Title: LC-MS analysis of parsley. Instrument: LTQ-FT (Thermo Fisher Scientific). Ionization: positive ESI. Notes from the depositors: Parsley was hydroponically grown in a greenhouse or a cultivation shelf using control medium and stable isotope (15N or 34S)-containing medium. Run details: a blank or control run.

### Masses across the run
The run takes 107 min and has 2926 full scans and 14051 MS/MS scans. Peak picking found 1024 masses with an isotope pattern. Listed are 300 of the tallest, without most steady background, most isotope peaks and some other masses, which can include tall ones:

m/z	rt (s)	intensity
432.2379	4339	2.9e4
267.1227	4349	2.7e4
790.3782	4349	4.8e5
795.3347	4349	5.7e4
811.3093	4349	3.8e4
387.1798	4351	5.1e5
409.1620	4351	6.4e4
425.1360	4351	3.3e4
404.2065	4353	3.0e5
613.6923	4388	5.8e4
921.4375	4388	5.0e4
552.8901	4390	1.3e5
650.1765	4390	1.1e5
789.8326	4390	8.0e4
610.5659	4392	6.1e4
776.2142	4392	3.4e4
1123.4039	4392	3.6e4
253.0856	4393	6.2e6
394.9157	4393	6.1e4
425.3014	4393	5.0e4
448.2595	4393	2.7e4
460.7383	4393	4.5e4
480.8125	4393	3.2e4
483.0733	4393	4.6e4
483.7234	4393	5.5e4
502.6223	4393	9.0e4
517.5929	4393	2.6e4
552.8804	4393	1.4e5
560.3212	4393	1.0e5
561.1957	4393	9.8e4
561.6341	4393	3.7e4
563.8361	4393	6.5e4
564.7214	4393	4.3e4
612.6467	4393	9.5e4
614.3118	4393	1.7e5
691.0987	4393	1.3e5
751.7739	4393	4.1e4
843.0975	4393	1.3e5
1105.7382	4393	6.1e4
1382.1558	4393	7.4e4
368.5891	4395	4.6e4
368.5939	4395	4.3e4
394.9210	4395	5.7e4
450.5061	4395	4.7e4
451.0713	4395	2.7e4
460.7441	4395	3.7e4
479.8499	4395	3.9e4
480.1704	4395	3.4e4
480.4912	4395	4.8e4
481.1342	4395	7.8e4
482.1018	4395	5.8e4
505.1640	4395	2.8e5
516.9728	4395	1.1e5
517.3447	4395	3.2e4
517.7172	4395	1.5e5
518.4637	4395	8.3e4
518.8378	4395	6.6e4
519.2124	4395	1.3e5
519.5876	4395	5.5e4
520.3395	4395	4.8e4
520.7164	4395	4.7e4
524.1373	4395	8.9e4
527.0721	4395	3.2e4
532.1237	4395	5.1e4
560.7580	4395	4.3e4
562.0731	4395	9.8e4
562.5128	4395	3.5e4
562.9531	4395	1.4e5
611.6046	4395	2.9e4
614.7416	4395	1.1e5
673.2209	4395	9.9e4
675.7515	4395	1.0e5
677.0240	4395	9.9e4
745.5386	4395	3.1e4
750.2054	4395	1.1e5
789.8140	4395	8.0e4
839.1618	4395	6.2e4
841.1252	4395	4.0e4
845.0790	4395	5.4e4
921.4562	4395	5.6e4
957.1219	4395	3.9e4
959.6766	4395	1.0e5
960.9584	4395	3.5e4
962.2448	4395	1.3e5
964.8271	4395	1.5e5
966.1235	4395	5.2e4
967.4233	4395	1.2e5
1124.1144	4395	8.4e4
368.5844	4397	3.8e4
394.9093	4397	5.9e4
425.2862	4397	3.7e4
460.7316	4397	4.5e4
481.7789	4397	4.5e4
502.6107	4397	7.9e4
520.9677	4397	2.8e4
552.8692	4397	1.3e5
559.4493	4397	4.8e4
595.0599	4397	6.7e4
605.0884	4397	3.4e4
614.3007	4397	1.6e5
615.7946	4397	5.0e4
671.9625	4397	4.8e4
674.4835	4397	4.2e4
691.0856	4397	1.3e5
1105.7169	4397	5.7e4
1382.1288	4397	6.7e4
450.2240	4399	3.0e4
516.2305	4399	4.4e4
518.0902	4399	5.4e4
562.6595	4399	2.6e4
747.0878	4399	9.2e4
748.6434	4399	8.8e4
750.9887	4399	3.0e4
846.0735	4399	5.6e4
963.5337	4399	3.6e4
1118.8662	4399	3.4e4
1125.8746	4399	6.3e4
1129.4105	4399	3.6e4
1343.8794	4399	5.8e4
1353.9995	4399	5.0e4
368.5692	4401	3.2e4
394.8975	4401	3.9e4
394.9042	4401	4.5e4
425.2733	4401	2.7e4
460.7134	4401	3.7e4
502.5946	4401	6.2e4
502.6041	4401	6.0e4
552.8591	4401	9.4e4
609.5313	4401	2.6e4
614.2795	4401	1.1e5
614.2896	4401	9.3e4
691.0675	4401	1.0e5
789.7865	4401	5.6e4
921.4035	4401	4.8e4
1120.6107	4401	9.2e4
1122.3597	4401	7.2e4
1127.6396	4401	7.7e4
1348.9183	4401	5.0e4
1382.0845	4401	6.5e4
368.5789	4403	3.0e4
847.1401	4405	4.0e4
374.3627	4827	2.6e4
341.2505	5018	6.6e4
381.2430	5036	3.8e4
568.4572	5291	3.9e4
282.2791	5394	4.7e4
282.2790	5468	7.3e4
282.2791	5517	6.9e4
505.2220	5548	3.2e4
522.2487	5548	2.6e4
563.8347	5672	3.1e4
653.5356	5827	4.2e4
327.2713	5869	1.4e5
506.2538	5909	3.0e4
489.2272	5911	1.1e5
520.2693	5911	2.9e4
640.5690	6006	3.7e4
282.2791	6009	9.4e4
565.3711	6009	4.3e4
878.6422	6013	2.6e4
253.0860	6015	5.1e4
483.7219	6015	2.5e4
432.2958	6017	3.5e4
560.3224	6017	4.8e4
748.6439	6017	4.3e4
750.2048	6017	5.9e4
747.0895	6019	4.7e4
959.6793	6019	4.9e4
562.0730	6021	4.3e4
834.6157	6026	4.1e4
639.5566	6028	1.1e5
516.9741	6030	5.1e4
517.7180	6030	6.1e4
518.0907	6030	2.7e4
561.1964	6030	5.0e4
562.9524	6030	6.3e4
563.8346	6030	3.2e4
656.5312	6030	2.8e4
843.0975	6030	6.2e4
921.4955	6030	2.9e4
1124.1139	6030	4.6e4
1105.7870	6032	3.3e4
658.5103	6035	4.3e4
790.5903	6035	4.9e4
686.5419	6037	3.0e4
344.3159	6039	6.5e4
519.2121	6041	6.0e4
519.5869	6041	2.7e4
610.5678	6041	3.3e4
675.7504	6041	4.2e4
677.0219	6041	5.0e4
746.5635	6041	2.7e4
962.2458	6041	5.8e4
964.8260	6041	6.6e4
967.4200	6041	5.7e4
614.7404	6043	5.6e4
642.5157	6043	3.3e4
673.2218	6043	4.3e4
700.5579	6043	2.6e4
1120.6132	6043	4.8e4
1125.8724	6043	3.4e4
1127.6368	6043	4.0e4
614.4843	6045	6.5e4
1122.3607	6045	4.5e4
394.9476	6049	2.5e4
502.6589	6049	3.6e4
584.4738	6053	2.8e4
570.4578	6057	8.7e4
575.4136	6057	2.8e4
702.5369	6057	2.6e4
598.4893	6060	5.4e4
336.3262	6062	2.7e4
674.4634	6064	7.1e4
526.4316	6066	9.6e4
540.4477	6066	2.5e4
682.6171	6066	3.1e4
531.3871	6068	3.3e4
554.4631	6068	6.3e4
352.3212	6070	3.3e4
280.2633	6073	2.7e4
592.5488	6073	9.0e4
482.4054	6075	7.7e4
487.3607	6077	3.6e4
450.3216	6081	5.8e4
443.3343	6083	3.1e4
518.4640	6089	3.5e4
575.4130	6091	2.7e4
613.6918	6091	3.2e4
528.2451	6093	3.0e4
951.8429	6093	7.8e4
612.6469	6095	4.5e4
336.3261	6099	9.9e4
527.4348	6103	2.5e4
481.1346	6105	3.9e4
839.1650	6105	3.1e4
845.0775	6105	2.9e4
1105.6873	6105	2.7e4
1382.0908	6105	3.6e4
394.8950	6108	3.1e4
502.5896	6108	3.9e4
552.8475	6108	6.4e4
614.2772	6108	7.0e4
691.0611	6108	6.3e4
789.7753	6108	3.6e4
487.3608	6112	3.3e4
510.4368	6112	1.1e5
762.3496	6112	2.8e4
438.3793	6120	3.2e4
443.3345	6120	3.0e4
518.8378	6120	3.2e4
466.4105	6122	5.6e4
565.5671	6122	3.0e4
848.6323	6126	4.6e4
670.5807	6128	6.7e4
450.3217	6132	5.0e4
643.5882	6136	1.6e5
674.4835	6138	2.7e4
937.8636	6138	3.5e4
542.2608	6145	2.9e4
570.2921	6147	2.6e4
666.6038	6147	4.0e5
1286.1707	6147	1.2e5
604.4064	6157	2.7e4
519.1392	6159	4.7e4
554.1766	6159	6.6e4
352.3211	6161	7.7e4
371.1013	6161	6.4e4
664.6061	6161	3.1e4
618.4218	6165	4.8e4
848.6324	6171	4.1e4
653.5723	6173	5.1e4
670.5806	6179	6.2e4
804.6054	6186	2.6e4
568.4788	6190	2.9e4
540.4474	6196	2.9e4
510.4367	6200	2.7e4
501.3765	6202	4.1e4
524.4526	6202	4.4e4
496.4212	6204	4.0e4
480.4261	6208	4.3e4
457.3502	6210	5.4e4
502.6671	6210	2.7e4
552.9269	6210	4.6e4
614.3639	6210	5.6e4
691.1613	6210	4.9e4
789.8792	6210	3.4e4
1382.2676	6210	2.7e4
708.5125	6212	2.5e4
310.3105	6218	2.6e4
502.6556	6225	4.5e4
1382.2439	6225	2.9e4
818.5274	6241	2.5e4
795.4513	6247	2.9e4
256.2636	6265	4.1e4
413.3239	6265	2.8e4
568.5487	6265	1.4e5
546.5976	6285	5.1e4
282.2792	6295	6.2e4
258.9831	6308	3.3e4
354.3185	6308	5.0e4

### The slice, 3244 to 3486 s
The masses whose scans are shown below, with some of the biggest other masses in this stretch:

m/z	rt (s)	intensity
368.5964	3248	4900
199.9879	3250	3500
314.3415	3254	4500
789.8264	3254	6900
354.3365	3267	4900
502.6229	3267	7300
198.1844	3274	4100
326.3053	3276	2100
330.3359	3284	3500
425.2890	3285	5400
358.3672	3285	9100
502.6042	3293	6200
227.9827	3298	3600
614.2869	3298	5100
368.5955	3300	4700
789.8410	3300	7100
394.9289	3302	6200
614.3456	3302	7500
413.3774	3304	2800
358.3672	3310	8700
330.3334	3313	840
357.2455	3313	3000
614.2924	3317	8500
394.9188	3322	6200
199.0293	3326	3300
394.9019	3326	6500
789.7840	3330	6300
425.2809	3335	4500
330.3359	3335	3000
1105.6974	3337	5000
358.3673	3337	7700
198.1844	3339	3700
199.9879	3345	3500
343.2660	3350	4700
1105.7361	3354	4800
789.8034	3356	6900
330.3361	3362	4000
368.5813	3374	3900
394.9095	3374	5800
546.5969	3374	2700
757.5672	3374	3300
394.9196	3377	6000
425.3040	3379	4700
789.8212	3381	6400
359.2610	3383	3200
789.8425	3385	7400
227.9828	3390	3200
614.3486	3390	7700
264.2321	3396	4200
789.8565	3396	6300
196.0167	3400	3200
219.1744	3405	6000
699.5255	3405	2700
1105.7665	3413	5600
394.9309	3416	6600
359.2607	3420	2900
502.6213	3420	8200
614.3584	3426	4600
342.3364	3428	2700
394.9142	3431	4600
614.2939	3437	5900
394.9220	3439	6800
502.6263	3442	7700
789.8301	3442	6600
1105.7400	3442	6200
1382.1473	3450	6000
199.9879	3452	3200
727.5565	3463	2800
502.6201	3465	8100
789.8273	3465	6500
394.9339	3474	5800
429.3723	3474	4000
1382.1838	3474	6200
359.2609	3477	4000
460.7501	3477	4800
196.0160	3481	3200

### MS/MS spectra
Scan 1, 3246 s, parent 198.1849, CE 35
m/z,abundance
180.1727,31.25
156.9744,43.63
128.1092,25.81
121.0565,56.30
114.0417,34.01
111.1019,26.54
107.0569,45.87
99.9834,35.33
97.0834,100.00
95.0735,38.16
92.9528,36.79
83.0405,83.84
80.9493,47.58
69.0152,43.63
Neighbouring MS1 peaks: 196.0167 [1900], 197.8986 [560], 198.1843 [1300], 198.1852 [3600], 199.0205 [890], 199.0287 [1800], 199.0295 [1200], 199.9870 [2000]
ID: Ion formula probably C12H24NO+. Some main peaks are unassigned, so the spectrum may be mixed.

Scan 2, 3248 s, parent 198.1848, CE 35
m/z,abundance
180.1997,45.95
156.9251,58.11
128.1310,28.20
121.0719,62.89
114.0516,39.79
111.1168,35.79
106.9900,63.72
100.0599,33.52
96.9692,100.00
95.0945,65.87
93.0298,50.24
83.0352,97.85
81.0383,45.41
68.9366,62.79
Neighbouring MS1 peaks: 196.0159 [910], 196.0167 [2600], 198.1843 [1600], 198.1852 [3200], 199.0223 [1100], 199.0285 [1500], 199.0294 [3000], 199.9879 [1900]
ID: Ion formula probably C12H24NO+. A better scan would help confirm this. Some main peaks are unassigned, so the spectrum may be mixed.

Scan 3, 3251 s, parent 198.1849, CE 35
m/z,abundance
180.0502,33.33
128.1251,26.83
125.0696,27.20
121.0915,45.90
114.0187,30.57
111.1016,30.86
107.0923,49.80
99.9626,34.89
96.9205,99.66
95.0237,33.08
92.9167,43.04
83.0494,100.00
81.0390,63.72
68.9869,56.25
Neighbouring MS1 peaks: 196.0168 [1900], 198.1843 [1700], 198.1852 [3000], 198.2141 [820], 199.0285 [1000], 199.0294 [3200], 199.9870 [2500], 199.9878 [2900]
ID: Ion formula probably C12H24NO+. Some main peaks are unassigned, so the spectrum may be mixed.

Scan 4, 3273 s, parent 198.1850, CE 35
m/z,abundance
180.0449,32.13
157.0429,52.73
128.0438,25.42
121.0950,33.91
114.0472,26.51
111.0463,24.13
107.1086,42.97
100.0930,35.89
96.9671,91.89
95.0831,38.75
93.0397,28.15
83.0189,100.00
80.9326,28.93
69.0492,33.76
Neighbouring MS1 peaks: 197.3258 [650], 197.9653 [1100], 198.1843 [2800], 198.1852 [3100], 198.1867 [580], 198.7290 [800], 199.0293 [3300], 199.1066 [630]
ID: Ion formula probably C12H24NO+. Some main peaks are unassigned, so the spectrum may be mixed. The spectrum may be mixed.

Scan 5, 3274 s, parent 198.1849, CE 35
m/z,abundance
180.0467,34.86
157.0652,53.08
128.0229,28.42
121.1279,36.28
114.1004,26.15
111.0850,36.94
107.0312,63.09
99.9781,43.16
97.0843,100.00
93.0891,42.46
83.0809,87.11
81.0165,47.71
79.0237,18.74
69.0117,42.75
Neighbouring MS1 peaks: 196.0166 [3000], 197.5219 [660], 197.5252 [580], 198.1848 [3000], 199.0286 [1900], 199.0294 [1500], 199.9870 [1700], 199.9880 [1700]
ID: Ion formula probably C12H24NO+. Some main peaks are unassigned, so the spectrum may be mixed.

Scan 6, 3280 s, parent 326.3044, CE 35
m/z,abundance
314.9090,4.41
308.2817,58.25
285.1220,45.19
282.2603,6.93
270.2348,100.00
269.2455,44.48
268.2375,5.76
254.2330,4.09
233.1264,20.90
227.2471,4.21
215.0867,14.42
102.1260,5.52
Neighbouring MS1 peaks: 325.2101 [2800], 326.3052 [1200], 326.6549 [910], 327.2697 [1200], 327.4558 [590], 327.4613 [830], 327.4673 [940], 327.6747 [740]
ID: Ion formula probably C20H40NO2+. Some main peaks are unassigned, so the spectrum may be mixed.

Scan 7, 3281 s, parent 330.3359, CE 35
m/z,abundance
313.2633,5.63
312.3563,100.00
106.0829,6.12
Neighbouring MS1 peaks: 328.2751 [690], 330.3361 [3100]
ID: Ion formula probably C20H44NO2+. Some main peaks are unassigned, so the spectrum may be mixed.

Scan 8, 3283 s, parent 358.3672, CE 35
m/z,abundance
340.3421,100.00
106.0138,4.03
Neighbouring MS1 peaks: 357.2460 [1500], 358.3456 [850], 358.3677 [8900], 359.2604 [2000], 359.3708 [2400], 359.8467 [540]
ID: Ion formula probably C22H48NO2+. Some main peaks are unassigned, so the spectrum may be mixed.

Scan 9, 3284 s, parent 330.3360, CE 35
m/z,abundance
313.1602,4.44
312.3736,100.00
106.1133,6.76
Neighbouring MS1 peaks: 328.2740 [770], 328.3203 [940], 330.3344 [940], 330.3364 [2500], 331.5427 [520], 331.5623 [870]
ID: Ion formula probably C20H44NO2+. Some main peaks are unassigned, so the spectrum may be mixed.

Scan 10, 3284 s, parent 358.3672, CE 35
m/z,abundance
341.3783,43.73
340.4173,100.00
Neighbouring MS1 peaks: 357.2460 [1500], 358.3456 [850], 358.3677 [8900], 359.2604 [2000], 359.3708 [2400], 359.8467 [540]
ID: Ion formula probably C22H48NO2+. Some main peaks are unassigned, so the spectrum may be mixed.

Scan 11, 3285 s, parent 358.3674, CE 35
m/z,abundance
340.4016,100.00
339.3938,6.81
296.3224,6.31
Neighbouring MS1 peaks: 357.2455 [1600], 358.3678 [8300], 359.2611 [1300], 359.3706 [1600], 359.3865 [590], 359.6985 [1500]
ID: Ion formula probably C22H48NO2+. Some main peaks are unassigned, so the spectrum may be mixed.

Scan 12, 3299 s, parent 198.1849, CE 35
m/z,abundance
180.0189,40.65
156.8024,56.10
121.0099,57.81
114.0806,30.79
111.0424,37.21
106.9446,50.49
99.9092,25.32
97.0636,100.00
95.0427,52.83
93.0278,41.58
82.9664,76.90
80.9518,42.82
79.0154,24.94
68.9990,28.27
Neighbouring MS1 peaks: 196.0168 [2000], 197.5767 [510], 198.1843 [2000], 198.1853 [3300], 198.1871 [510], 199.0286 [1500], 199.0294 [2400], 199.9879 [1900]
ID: Ion formula probably C12H24NO+. Some main peaks are unassigned, so the spectrum may be mixed.

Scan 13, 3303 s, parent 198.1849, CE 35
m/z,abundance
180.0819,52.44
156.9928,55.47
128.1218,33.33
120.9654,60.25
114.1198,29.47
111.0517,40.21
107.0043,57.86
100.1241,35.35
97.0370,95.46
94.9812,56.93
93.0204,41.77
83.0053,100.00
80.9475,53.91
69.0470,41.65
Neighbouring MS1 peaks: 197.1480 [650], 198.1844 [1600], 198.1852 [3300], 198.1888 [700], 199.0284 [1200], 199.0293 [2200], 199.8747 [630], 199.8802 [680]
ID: Ion formula probably C12H24NO+. Some main peaks are unassigned, so the spectrum may be mixed.

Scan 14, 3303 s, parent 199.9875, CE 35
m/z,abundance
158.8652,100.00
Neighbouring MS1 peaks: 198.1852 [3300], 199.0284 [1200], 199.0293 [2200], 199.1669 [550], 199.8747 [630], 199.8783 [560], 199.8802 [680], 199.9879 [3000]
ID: Reads as inorganic or metal-containing ion. A better scan would help confirm this.

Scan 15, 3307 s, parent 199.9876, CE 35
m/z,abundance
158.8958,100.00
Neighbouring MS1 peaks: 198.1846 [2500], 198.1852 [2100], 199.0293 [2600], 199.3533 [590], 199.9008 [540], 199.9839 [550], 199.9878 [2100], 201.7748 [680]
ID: Reads as inorganic or metal-containing ion.

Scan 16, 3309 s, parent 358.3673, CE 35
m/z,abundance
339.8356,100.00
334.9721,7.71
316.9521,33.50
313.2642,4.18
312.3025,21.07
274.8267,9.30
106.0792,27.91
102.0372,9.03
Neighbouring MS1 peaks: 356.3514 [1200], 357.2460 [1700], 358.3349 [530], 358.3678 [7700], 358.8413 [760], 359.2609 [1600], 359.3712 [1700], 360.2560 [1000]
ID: Ion formula probably C22H48NO2+. Some main peaks are unassigned, so the spectrum may be mixed.

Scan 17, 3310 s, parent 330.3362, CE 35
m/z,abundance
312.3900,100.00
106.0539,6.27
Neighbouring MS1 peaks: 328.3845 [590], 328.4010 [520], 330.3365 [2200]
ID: Ion formula probably C20H44NO2+. Some main peaks are unassigned, so the spectrum may be mixed.

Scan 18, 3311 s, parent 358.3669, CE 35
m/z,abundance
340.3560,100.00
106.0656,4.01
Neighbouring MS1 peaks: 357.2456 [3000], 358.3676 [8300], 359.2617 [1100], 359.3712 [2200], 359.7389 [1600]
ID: Ion formula probably C22H48NO2+.
Peak assignments:
  340.3560 C22H46NO+ loss of H2O

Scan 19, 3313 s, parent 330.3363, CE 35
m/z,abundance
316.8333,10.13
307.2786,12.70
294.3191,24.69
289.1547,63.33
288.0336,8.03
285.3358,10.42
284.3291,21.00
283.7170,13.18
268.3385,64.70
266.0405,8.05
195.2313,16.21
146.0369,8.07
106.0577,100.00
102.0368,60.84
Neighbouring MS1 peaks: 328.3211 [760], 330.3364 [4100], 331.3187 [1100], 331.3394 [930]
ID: Ion formula probably C20H44NO2+. Some main peaks are unassigned, so the spectrum may be mixed.

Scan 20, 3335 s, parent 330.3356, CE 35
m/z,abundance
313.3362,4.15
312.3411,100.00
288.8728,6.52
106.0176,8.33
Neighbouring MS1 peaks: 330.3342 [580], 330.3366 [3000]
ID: Ion formula probably C20H44NO2+. A better scan would help confirm this. Some main peaks are unassigned, so the spectrum may be mixed.

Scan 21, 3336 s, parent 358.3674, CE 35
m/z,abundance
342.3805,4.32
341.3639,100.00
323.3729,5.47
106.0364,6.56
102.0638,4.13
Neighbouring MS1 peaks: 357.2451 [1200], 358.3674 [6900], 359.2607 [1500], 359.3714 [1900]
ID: Ion formula C22H48NO2+; adduct and structure open.

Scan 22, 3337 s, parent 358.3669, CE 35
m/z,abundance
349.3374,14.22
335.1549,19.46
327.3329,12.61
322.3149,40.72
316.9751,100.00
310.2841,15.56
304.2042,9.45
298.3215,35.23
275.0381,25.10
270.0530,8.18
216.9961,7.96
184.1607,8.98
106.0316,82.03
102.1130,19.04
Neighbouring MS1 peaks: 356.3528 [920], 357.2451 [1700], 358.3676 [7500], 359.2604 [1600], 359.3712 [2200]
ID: Ion formula C22H48NO2+; adduct and structure open. A better scan would help confirm this. Some main peaks are unassigned, so the spectrum may be mixed.

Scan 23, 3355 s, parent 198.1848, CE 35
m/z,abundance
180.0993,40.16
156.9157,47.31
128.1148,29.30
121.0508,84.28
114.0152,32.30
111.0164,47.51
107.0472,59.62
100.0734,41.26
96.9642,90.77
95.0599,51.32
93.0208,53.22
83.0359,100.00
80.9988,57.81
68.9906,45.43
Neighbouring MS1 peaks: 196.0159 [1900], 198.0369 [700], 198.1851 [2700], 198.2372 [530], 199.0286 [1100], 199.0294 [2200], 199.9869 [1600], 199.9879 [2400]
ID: Ion formula probably C12H24NO+. Some main peaks are unassigned, so the spectrum may be mixed.

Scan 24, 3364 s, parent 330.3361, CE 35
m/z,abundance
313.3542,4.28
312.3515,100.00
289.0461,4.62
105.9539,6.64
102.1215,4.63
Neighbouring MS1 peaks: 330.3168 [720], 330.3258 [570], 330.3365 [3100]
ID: Ion formula probably C20H44NO2+. Some main peaks are unassigned, so the spectrum may be mixed.

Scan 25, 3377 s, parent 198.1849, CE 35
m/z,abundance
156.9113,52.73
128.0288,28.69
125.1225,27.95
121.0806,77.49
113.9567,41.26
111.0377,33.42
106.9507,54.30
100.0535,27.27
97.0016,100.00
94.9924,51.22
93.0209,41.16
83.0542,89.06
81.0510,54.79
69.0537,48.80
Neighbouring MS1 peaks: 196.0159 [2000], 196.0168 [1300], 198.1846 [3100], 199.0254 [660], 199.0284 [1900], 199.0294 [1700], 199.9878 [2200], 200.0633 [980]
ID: Ion formula probably C12H24NO+. Some main peaks are unassigned, so the spectrum may be mixed.

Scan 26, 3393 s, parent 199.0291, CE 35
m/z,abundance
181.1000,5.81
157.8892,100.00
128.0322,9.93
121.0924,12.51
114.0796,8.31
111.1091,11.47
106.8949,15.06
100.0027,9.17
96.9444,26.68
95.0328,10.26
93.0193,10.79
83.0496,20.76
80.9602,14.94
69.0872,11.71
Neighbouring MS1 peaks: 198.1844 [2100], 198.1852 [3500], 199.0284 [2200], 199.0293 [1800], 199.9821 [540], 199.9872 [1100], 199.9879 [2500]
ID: Small ions: 83.0496 C5H7O+. No formula scored well. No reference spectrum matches.

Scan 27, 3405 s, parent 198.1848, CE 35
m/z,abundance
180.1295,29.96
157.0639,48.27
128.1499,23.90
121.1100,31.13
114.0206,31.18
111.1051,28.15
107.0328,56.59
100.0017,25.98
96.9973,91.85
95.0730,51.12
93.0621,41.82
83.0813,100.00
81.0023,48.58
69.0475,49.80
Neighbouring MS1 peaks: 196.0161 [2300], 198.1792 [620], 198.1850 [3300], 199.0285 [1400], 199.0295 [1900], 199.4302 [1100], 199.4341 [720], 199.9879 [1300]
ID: Ion formula probably C12H24NO+. Some main peaks are unassigned, so the spectrum may be mixed.

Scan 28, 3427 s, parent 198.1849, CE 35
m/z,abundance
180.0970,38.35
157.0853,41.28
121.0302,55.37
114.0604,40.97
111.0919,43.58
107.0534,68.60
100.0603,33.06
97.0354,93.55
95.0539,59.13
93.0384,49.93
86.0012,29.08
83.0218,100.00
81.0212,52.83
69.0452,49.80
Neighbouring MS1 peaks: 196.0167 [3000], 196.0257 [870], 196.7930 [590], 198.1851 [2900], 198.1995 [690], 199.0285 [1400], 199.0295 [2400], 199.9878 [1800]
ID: Ion formula probably C12H24NO+. Some main peaks are unassigned, so the spectrum may be mixed.

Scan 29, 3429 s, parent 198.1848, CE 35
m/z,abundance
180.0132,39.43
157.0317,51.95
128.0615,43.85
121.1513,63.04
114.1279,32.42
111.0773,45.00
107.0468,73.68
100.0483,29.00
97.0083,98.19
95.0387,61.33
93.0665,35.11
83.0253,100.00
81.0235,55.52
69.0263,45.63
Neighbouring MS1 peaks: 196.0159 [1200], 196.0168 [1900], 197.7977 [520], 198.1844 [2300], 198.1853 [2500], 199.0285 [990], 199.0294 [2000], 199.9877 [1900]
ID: Ion formula probably C12H24NO+. Some main peaks are unassigned, so the spectrum may be mixed. The spectrum may be mixed.

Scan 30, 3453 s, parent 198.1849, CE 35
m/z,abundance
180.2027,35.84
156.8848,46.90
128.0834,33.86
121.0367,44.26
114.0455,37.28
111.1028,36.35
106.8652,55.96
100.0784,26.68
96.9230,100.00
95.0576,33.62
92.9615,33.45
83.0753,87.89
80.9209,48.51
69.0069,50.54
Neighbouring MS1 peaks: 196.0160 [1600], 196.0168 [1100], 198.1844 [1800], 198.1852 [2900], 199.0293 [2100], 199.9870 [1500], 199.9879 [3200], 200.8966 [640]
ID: Ion formula probably C12H24NO+. Some main peaks are unassigned, so the spectrum may be mixed.

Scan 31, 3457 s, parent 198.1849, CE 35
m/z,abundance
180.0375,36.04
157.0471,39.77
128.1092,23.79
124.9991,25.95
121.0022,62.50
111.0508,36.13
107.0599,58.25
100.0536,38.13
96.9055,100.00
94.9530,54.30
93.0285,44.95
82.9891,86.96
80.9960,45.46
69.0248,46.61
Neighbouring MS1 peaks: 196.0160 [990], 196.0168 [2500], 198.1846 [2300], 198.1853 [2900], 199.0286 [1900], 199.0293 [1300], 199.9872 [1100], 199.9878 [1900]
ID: Ion formula probably C12H24NO+. Some main peaks are unassigned, so the spectrum may be mixed.

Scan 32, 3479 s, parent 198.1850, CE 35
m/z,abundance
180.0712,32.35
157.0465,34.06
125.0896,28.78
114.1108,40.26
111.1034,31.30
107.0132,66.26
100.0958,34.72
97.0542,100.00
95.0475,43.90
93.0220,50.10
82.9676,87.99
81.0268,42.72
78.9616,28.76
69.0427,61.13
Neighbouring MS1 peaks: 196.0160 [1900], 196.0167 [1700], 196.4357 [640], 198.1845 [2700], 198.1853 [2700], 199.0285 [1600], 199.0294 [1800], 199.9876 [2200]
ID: Ion formula probably C12H24NO+. Some main peaks are unassigned, so the spectrum may be mixed.

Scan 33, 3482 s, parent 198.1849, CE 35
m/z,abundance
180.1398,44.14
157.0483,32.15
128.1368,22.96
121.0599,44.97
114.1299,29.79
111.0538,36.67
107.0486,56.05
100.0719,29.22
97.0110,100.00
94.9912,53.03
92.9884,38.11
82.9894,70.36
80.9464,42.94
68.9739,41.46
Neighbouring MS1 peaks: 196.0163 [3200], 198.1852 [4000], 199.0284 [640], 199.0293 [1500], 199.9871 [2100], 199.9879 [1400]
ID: Ion formula probably C12H24NO+. Some main peaks are unassigned, so the spectrum may be mixed.

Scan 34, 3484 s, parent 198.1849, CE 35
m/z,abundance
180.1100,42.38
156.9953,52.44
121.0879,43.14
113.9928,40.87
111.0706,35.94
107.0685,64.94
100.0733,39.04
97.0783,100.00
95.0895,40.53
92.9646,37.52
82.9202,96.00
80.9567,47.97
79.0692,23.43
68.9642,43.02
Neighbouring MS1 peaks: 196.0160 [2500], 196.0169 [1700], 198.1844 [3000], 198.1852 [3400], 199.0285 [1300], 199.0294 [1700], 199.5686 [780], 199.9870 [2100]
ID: Ion formula probably C12H24NO+. Some main peaks are unassigned, so the spectrum may be mixed.

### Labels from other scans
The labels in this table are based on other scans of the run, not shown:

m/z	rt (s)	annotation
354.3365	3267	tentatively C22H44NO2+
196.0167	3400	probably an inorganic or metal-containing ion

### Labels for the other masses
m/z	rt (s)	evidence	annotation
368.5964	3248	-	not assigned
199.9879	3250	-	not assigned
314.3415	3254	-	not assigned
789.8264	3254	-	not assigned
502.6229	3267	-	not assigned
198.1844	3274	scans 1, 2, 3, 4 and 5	tentatively C12H24NO+ (the spectrum may be mixed)
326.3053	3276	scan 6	tentatively C20H40NO2+ (the spectrum may be mixed)
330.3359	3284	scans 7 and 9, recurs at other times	tentatively C20H44NO2+ (the spectrum may be mixed) (perhaps background, or a peak's tail)
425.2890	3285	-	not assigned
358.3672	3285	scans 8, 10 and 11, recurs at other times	tentatively C22H48NO2+ (the spectrum may be mixed) (perhaps background, or a peak's tail)
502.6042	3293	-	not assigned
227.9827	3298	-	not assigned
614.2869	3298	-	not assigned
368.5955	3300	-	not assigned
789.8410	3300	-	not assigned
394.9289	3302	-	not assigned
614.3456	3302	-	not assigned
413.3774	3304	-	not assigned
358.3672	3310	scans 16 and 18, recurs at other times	tentatively C22H48NO2+ (the spectrum may be mixed) (perhaps background, or a peak's tail)
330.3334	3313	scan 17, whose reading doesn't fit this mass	not assigned
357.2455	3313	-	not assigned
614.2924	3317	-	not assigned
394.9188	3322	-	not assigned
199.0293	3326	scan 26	not assigned
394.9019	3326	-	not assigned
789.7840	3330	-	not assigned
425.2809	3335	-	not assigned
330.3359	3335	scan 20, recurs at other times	tentatively C20H44NO2+ (the spectrum may be mixed) (perhaps background, or a peak's tail)
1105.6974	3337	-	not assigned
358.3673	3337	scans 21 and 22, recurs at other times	C22H48NO2+ (perhaps background, or a peak's tail)
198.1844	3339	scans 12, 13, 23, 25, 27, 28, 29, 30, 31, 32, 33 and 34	tentatively C12H24NO+ (the spectrum may be mixed)
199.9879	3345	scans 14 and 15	probably an inorganic or metal-containing ion
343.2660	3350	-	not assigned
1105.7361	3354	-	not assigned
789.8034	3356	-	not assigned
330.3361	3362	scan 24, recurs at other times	tentatively C20H44NO2+ (the spectrum may be mixed) (perhaps background, or a peak's tail)
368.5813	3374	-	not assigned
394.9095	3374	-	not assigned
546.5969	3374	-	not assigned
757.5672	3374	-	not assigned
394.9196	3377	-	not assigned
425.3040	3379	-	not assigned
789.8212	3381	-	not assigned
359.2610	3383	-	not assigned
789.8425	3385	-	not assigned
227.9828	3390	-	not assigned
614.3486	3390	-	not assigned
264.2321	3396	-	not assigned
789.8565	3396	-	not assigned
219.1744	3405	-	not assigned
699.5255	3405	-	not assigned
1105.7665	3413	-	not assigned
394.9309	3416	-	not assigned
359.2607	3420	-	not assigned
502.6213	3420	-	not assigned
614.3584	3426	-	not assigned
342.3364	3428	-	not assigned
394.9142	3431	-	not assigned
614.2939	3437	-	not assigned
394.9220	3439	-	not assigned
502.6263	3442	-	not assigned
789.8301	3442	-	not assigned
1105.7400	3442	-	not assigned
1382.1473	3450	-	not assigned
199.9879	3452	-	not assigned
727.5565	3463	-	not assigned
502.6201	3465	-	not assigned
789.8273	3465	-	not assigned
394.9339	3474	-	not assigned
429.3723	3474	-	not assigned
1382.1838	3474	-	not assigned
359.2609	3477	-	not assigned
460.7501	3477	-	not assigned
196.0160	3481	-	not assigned